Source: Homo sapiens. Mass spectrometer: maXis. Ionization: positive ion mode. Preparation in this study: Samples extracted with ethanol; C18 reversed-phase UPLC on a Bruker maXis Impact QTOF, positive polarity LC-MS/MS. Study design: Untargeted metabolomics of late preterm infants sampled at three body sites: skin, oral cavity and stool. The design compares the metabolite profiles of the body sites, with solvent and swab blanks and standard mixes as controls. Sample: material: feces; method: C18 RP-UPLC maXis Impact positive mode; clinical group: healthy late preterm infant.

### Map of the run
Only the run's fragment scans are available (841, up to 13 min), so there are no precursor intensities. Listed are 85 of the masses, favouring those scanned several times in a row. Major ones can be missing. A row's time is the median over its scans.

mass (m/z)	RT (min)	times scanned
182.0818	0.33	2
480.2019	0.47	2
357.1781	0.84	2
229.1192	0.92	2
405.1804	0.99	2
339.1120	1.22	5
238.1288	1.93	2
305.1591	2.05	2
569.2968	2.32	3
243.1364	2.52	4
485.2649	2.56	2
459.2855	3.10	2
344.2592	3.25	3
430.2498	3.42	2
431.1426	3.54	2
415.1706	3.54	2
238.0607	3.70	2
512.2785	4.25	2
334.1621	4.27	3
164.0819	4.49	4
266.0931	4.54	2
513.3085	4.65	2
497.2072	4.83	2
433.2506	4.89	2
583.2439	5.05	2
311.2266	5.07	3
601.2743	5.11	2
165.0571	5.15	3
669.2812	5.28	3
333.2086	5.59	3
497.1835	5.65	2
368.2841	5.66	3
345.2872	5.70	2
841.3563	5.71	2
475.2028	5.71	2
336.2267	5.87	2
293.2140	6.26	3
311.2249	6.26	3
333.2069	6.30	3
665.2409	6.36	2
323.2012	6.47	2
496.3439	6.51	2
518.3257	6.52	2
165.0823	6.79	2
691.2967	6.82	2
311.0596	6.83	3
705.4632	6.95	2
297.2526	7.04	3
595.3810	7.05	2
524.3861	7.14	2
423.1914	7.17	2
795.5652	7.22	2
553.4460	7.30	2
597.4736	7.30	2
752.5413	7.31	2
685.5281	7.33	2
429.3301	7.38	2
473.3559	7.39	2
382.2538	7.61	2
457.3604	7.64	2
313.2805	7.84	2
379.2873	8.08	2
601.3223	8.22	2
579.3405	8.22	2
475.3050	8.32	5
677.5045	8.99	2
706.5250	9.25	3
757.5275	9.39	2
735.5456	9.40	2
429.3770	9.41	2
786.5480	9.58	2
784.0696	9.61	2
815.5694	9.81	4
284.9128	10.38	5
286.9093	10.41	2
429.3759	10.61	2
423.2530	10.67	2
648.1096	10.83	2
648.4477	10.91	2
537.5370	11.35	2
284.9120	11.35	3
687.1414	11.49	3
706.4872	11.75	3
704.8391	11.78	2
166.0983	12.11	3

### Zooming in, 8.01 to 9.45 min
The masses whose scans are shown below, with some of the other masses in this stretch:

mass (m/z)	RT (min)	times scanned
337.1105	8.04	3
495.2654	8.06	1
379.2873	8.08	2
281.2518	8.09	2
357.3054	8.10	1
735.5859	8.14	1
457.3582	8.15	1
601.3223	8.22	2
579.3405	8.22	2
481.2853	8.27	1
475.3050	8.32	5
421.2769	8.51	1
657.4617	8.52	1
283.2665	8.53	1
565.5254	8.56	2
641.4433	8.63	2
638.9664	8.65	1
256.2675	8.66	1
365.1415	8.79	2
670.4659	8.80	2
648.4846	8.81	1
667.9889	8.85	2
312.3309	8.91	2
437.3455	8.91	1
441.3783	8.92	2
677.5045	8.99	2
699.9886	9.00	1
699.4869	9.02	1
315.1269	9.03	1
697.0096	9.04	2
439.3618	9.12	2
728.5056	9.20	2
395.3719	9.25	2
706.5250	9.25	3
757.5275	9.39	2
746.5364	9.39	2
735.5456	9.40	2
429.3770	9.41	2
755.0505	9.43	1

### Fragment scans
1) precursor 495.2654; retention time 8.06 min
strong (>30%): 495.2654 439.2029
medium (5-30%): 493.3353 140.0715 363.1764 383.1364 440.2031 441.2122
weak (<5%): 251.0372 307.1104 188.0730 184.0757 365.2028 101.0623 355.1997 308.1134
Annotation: Ion formula C30H40O4P+; adduct and structure open. This scan alone may not settle the call.

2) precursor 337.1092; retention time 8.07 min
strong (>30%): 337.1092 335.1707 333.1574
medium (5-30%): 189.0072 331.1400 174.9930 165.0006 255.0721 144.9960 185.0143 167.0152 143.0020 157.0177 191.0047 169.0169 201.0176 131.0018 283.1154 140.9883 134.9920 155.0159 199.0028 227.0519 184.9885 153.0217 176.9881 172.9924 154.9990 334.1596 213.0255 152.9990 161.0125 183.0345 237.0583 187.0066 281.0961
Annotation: Tentative composition C18H18NaO5+. This scan alone may not settle the call. Much of the strong signal is not assigned to this ion.

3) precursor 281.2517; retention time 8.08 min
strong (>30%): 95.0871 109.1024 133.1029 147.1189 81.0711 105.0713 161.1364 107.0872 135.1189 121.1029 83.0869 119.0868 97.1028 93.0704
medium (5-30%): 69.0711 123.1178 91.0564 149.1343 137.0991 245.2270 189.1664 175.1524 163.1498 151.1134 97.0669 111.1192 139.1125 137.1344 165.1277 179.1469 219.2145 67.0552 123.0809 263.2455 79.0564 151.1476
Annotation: Ion formula C18H33O2+; adduct and structure open. Class: Fatty Acyls.
Peak formulas, by exact mass: 67.0552 C5H7+; 69.0711 C5H9+; 79.0564 C6H7+; 81.0711 C6H9+; 83.0869 C6H11+; 91.0564 C7H7+; 93.0704 C7H9+; 95.0871 C7H11+; 97.0669 C6H9O+; 97.1028 C7H13+; 105.0713 C8H9+; 107.0872 C8H11+; 109.1024 C8H13+; 111.1192 C8H15+; 119.0868 C9H11+; 121.1029 C9H13+; 123.0809 C8H11O+; 123.1178 C9H15+; 133.1029 C10H13+; 135.1189 C10H15+; 137.1344 C10H17+; 139.1125 C9H15O+; 147.1189 C11H15+; 149.1343 C11H17+; 151.1134 C10H15O+; 151.1476 C11H19+; 163.1498 C12H19+; 165.1277 C11H17O+; 219.2145 C16H27+; 245.2270 C18H29+

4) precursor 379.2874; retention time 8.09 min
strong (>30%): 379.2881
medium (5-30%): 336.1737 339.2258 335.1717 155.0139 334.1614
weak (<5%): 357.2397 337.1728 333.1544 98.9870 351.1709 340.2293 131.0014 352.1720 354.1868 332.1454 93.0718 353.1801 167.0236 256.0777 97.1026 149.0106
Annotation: Tentative composition C23H39O4+. This scan alone may not settle the call.

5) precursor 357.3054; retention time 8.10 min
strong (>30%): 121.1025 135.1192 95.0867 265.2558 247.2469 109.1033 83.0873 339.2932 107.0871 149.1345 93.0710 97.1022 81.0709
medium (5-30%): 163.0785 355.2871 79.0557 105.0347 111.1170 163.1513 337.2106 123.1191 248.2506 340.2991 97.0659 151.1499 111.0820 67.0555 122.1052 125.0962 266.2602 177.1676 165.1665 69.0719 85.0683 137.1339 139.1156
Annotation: Low-mass fragments fit 165.1665 C12H21+, 151.1499 C11H19+, 149.1345 C11H17+, 137.1339 C10H17+, 135.1192 C10H15+, 123.1191 C9H15+, 111.1170 C8H15+, 109.1033 C8H13+, 107.0871 C8H11+, 97.1022 C7H13+, 95.0867 C7H11+, 83.0873 C6H11+, 79.0557 C6H7+, 69.0719 C5H9+, 67.0555 C5H7+.

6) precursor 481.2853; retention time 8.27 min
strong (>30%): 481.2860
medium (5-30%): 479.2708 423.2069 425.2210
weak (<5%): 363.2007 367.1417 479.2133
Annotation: Ion C32H37N2O2+, likely [M+H]+ of C32H36N2O2; structure open.
Candidates for C32H36N2O2 [M+H]+, with the chance of each: 4-[4-(4-butoxyanilino)phenyl]-N-(4-butoxyphenyl)aniline, CCCCOc1ccc(Nc2ccc(-c3ccc(Nc4ccc(OCCCC)cc4)cc3)cc2)cc1: 0.09; CCCCn1c2cc3c(=O)c4c(C)cc(C)cc4n(CCCC)c3cc2c(=O)c2c(C)cc(C)cc21: 0.09; 2,5,9-tributyl-12H-quinolino[2,3-b]acridine-7,14-dione, CCCCc1ccc2[nH]c3cc4c(=O)c5cc(CCCC)ccc5n(CCCC)c4cc3c(=O)c2c1: 0.05; other: 0.77
Peak formulas, by exact mass: 423.2069 C28H27N2O2+; 425.2210 C28H29N2O2+; 481.2860 C32H37N2O2+ precursor

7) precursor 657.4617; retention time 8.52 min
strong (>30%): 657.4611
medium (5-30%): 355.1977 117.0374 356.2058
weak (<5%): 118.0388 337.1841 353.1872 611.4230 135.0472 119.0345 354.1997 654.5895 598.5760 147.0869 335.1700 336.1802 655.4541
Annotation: Tentative composition C34H66NaO10+. This scan alone may not settle the call.
Candidates for C34H66O10 [M+Na]+, with the chance of each: CCCCCCCCC=CCCCCCCCC(=O)OCCOCCOCCOCCOCCOCCOCCOCCO: 0.37; other: 0.63
Peak formulas, by exact mass: 119.0345 C4H7O4+; 355.1977 C15H31O9+; 611.4230 C32H60NaO9+

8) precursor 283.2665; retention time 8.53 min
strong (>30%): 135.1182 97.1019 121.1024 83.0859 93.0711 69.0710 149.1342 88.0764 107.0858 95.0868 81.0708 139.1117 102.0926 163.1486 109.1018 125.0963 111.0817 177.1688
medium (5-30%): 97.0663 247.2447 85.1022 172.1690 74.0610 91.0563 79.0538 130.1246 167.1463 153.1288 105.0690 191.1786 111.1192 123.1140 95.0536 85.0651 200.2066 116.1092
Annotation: Ion formula C18H35O2+; adduct and structure open.
Peak formulas, by exact mass: 69.0710 C5H9+; 79.0538 C6H7+; 81.0708 C6H9+; 83.0859 C6H11+; 85.0651 C5H9O+; 85.1022 C6H13+; 91.0563 C7H7+; 93.0711 C7H9+; 95.0868 C7H11+; 97.0663 C6H9O+; 97.1019 C7H13+; 105.0690 C8H9+; 107.0858 C8H11+; 109.1018 C8H13+; 111.0817 C7H11O+; 111.1192 C8H15+; 121.1024 C9H13+; 125.0963 C8H13O+; 135.1182 C10H15+; 139.1117 C9H15O+; 149.1342 C11H17+; 153.1288 C10H17O+; 247.2447 C18H31+

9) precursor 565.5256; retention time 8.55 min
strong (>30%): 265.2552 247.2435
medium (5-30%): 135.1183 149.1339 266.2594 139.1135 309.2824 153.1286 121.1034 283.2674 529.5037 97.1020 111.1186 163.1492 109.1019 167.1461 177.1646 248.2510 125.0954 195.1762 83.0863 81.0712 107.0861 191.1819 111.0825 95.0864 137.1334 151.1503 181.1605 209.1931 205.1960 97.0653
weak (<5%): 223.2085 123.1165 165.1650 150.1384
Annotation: Ion formula C36H69O4+; adduct and structure open. Class: Fatty Acyls. This scan alone may not settle the call.
Peak formulas, by exact mass: 81.0712 C6H9+; 83.0863 C6H11+; 95.0864 C7H11+; 97.0653 C6H9O+; 97.1020 C7H13+; 107.0861 C8H11+; 109.1019 C8H13+; 111.0825 C7H11O+; 111.1186 C8H15+; 121.1034 C9H13+; 123.1165 C9H15+; 125.0954 C8H13O+; 135.1183 C10H15+; 137.1334 C10H17+; 139.1135 C9H15O+; 149.1339 C11H17+; 151.1503 C11H19+; 153.1286 C10H17O+; 163.1492 C12H19+; 165.1650 C12H21+; 167.1461 C11H19O+; 177.1646 C13H21+; 181.1605 C12H21O+; 191.1819 C14H23+; 195.1762 C13H23O+; 205.1960 C15H25+; 209.1931 C14H25O+; 223.2085 C15H27O+; 247.2435 C18H31+; 265.2552 C18H33O+; 283.2674 C18H35O2+; 309.2824 C20H37O2+; 529.5037 C36H65O2+

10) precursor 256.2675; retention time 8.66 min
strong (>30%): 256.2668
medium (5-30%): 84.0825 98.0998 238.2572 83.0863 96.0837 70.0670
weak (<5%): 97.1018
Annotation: Mass differences fit H2O to 238.2572. Low-mass fragments fit 84.0825 C5H10N+, 70.0670 C4H8N+.

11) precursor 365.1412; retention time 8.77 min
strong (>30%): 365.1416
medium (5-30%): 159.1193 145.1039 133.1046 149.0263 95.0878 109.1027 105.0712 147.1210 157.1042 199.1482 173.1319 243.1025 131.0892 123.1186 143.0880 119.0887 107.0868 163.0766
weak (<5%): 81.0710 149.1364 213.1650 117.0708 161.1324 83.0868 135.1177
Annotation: Tentative composition C22H21O5+.
Peak formulas, by exact mass: 81.0710 C6H9+; 83.0868 C6H11+; 95.0878 C7H11+; 105.0712 C8H9+; 107.0868 C8H11+; 109.1027 C8H13+; 117.0708 C9H9+; 135.1177 C10H15+; 143.0880 C11H11+; 145.1039 C11H13+; 159.1193 C12H15+; 163.0766 C10H11O2+; 243.1025 C15H15O3+; 365.1416 C22H21O5+ precursor

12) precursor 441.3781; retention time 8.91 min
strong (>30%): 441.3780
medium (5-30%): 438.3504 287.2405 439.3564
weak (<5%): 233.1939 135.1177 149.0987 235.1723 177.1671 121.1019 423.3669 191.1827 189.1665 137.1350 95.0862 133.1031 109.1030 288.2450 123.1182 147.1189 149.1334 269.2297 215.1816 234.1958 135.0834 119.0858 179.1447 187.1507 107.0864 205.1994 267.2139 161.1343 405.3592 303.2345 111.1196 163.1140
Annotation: Tentative composition C30H49O2+. This scan alone may not settle the call.
Candidates for C30H48O2 [M+H]+, with the chance of each: 11-oxo-alpha-amyrin, CC1CCC2(C)CCC3(C)C(=CC(=O)C4C5(C)CCC(O)C(C)(C)C5CCC43C)C2C1C: 0.11; 11-oxo-beta-amyrin, CC1(C)CCC2(C)CCC3(C)C(=CC(=O)C4C5(C)CCC(O)C(C)(C)C5CCC43C)C2C1: 0.09; other: 0.80
Peak formulas, by exact mass: 95.0862 C7H11+; 107.0864 C8H11+; 109.1030 C8H13+; 119.0858 C9H11+; 121.1019 C9H13+; 123.1182 C9H15+; 133.1031 C10H13+; 135.1177 C10H15+; 137.1350 C10H17+; 147.1189 C11H15+; 149.0987 C10H13O+; 149.1334 C11H17+; 161.1343 C12H17+; 163.1140 C11H15O+; 177.1671 C13H21+; 179.1447 C12H19O+; 187.1507 C14H19+; 189.1665 C14H21+; 191.1827 C14H23+; 215.1816 C16H23+; 233.1939 C16H25O+; 235.1723 C15H23O2+; 267.2139 C20H27+; 269.2297 C20H29+; 287.2405 C20H31O+; 303.2345 C20H31O2+; 405.3592 C30H45+; 423.3669 C30H47O+; 441.3780 C30H49O2+ precursor

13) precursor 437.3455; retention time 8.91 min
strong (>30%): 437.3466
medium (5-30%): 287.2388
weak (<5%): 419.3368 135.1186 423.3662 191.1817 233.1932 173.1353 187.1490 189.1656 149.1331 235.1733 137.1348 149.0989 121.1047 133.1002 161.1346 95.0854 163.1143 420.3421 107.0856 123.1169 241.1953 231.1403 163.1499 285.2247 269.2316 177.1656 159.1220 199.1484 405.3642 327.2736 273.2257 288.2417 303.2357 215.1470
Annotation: Ion formula C30H45O2+; adduct and structure open. Class: Prenol lipids. This scan alone may not settle the call.
Candidates for C30H44O2 [M+H]+, with the chance of each: CC1CCC2(C)CCC3(C)C(=CC(=O)C4C5(C)C=CC(=O)C(C)(C)C5CCC43C)C2C1C (in silico): 0.05; CC1(C)CCC2(C)CCC3(C)C(=CC(=O)C4C5(C)C=CC(=O)C(C)(C)C5CCC43C)C2C1 (in silico): 0.05; other: 0.90
Peak formulas, by exact mass: 95.0854 C7H11+; 107.0856 C8H11+; 123.1169 C9H15+; 133.1002 C10H13+; 135.1186 C10H15+; 137.1348 C10H17+; 149.0989 C10H13O+; 149.1331 C11H17+; 161.1346 C12H17+; 163.1143 C11H15O+; 163.1499 C12H19+; 173.1353 C13H17+; 177.1656 C13H21+; 187.1490 C14H19+; 189.1656 C14H21+; 191.1817 C14H23+; 199.1484 C15H19+; 215.1470 C15H19O+; 231.1403 C15H19O2+; 233.1932 C16H25O+; 235.1733 C15H23O2+; 241.1953 C18H25+; 273.2257 C19H29O+; 285.2247 C20H29O+; 287.2388 C20H31O+; 303.2357 C20H31O2+; 327.2736 C23H35O+; 419.3368 C30H43O+; 437.3466 C30H45O2+ precursor

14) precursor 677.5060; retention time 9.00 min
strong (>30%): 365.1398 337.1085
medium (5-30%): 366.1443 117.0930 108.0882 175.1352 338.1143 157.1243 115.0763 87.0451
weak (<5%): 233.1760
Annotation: Tentative composition C37H70N2NaO7+. This scan alone may not settle the call.

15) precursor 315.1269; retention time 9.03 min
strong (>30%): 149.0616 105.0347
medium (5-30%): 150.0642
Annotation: Likely Diethylene glycol dibenzoate, O=C(OCCOCCOC(=O)c1ccccc1)c1ccccc1 or a close isomer (C18H18O5, [M+H]+).
Candidates for C18H18O5 [M+H]+, with the chance of each: Diethylene glycol dibenzoate, O=C(OCCOCCOC(=O)c1ccccc1)c1ccccc1: 0.45; other: 0.55
Peak formulas, by exact mass: 105.0347 C7H5O+; 149.0616 C9H9O2+

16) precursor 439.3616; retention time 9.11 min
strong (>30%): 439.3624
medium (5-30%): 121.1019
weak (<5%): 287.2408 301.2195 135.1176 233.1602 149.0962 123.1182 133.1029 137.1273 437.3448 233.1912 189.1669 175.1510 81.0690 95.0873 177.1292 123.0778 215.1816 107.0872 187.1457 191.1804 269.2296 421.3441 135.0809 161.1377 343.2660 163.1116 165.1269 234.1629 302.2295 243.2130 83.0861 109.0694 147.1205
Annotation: Tentative composition C30H47O2+.
Peak formulas, by exact mass: 81.0690 C6H9+; 83.0861 C6H11+; 95.0873 C7H11+; 107.0872 C8H11+; 121.1019 C9H13+; 123.1182 C9H15+; 133.1029 C10H13+; 135.0809 C9H11O+; 135.1176 C10H15+; 149.0962 C10H13O+; 163.1116 C11H15O+; 165.1269 C11H17O+; 175.1510 C13H19+; 177.1292 C12H17O+; 189.1669 C14H21+; 191.1804 C14H23+; 215.1816 C16H23+; 233.1912 C16H25O+; 243.2130 C18H27+; 269.2296 C20H29+; 287.2408 C20H31O+; 301.2195 C20H29O2+; 343.2660 C23H35O2+; 439.3624 C30H47O2+ precursor

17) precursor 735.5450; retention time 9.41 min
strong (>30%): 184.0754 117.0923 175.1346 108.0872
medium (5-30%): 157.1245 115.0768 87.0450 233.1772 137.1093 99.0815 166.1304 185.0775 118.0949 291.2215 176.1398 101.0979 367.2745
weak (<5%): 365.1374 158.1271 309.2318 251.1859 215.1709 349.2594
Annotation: Ion formula C42H76N2O6P+; adduct and structure open.
Peak formulas, by exact mass: 87.0450 C4H7O2+; 99.0815 C6H11O+; 101.0979 C6H13O+; 115.0768 C6H11O2+; 117.0923 C6H13O2+; 157.1245 C9H17O2+; 175.1346 C9H19O3+

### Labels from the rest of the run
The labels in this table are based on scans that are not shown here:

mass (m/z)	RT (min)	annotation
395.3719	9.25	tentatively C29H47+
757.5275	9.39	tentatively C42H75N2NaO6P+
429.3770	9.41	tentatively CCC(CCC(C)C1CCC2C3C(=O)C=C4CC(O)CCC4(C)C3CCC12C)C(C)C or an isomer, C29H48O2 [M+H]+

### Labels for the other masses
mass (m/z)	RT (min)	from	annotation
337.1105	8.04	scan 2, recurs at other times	tentatively C18H18NaO5+ (the spectrum may be mixed) (perhaps background, or a peak's tail)
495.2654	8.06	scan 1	probably C30H40O4P+
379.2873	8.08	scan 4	tentatively C23H39O4+
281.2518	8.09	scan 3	C18H33O2+
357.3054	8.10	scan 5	unassigned
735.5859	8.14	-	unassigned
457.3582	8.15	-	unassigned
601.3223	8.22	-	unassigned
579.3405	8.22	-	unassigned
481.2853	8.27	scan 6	probably C32H36N2O2 [M+H]+
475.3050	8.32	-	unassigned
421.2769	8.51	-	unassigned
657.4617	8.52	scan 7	tentatively C34H66NaO10+
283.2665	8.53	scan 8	C18H35O2+
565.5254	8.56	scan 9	probably C36H69O4+
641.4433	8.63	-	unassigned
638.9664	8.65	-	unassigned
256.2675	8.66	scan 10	unassigned
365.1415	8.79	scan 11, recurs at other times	tentatively C22H21O5+ (perhaps background, or a peak's tail)
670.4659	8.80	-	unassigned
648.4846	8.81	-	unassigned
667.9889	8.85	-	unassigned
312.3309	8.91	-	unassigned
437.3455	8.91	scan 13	probably C30H45O2+
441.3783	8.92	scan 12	tentatively C30H49O2+
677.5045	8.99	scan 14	tentatively C37H70N2NaO7+
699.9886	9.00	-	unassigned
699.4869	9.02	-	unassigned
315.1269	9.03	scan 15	likely Diethylene glycol dibenzoate or an isomer, C18H18O5 [M+H]+, usually a lab contaminant
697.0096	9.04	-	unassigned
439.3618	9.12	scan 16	tentatively C30H47O2+
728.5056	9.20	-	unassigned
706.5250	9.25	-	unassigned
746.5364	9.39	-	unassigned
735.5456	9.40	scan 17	C42H76N2O6P+
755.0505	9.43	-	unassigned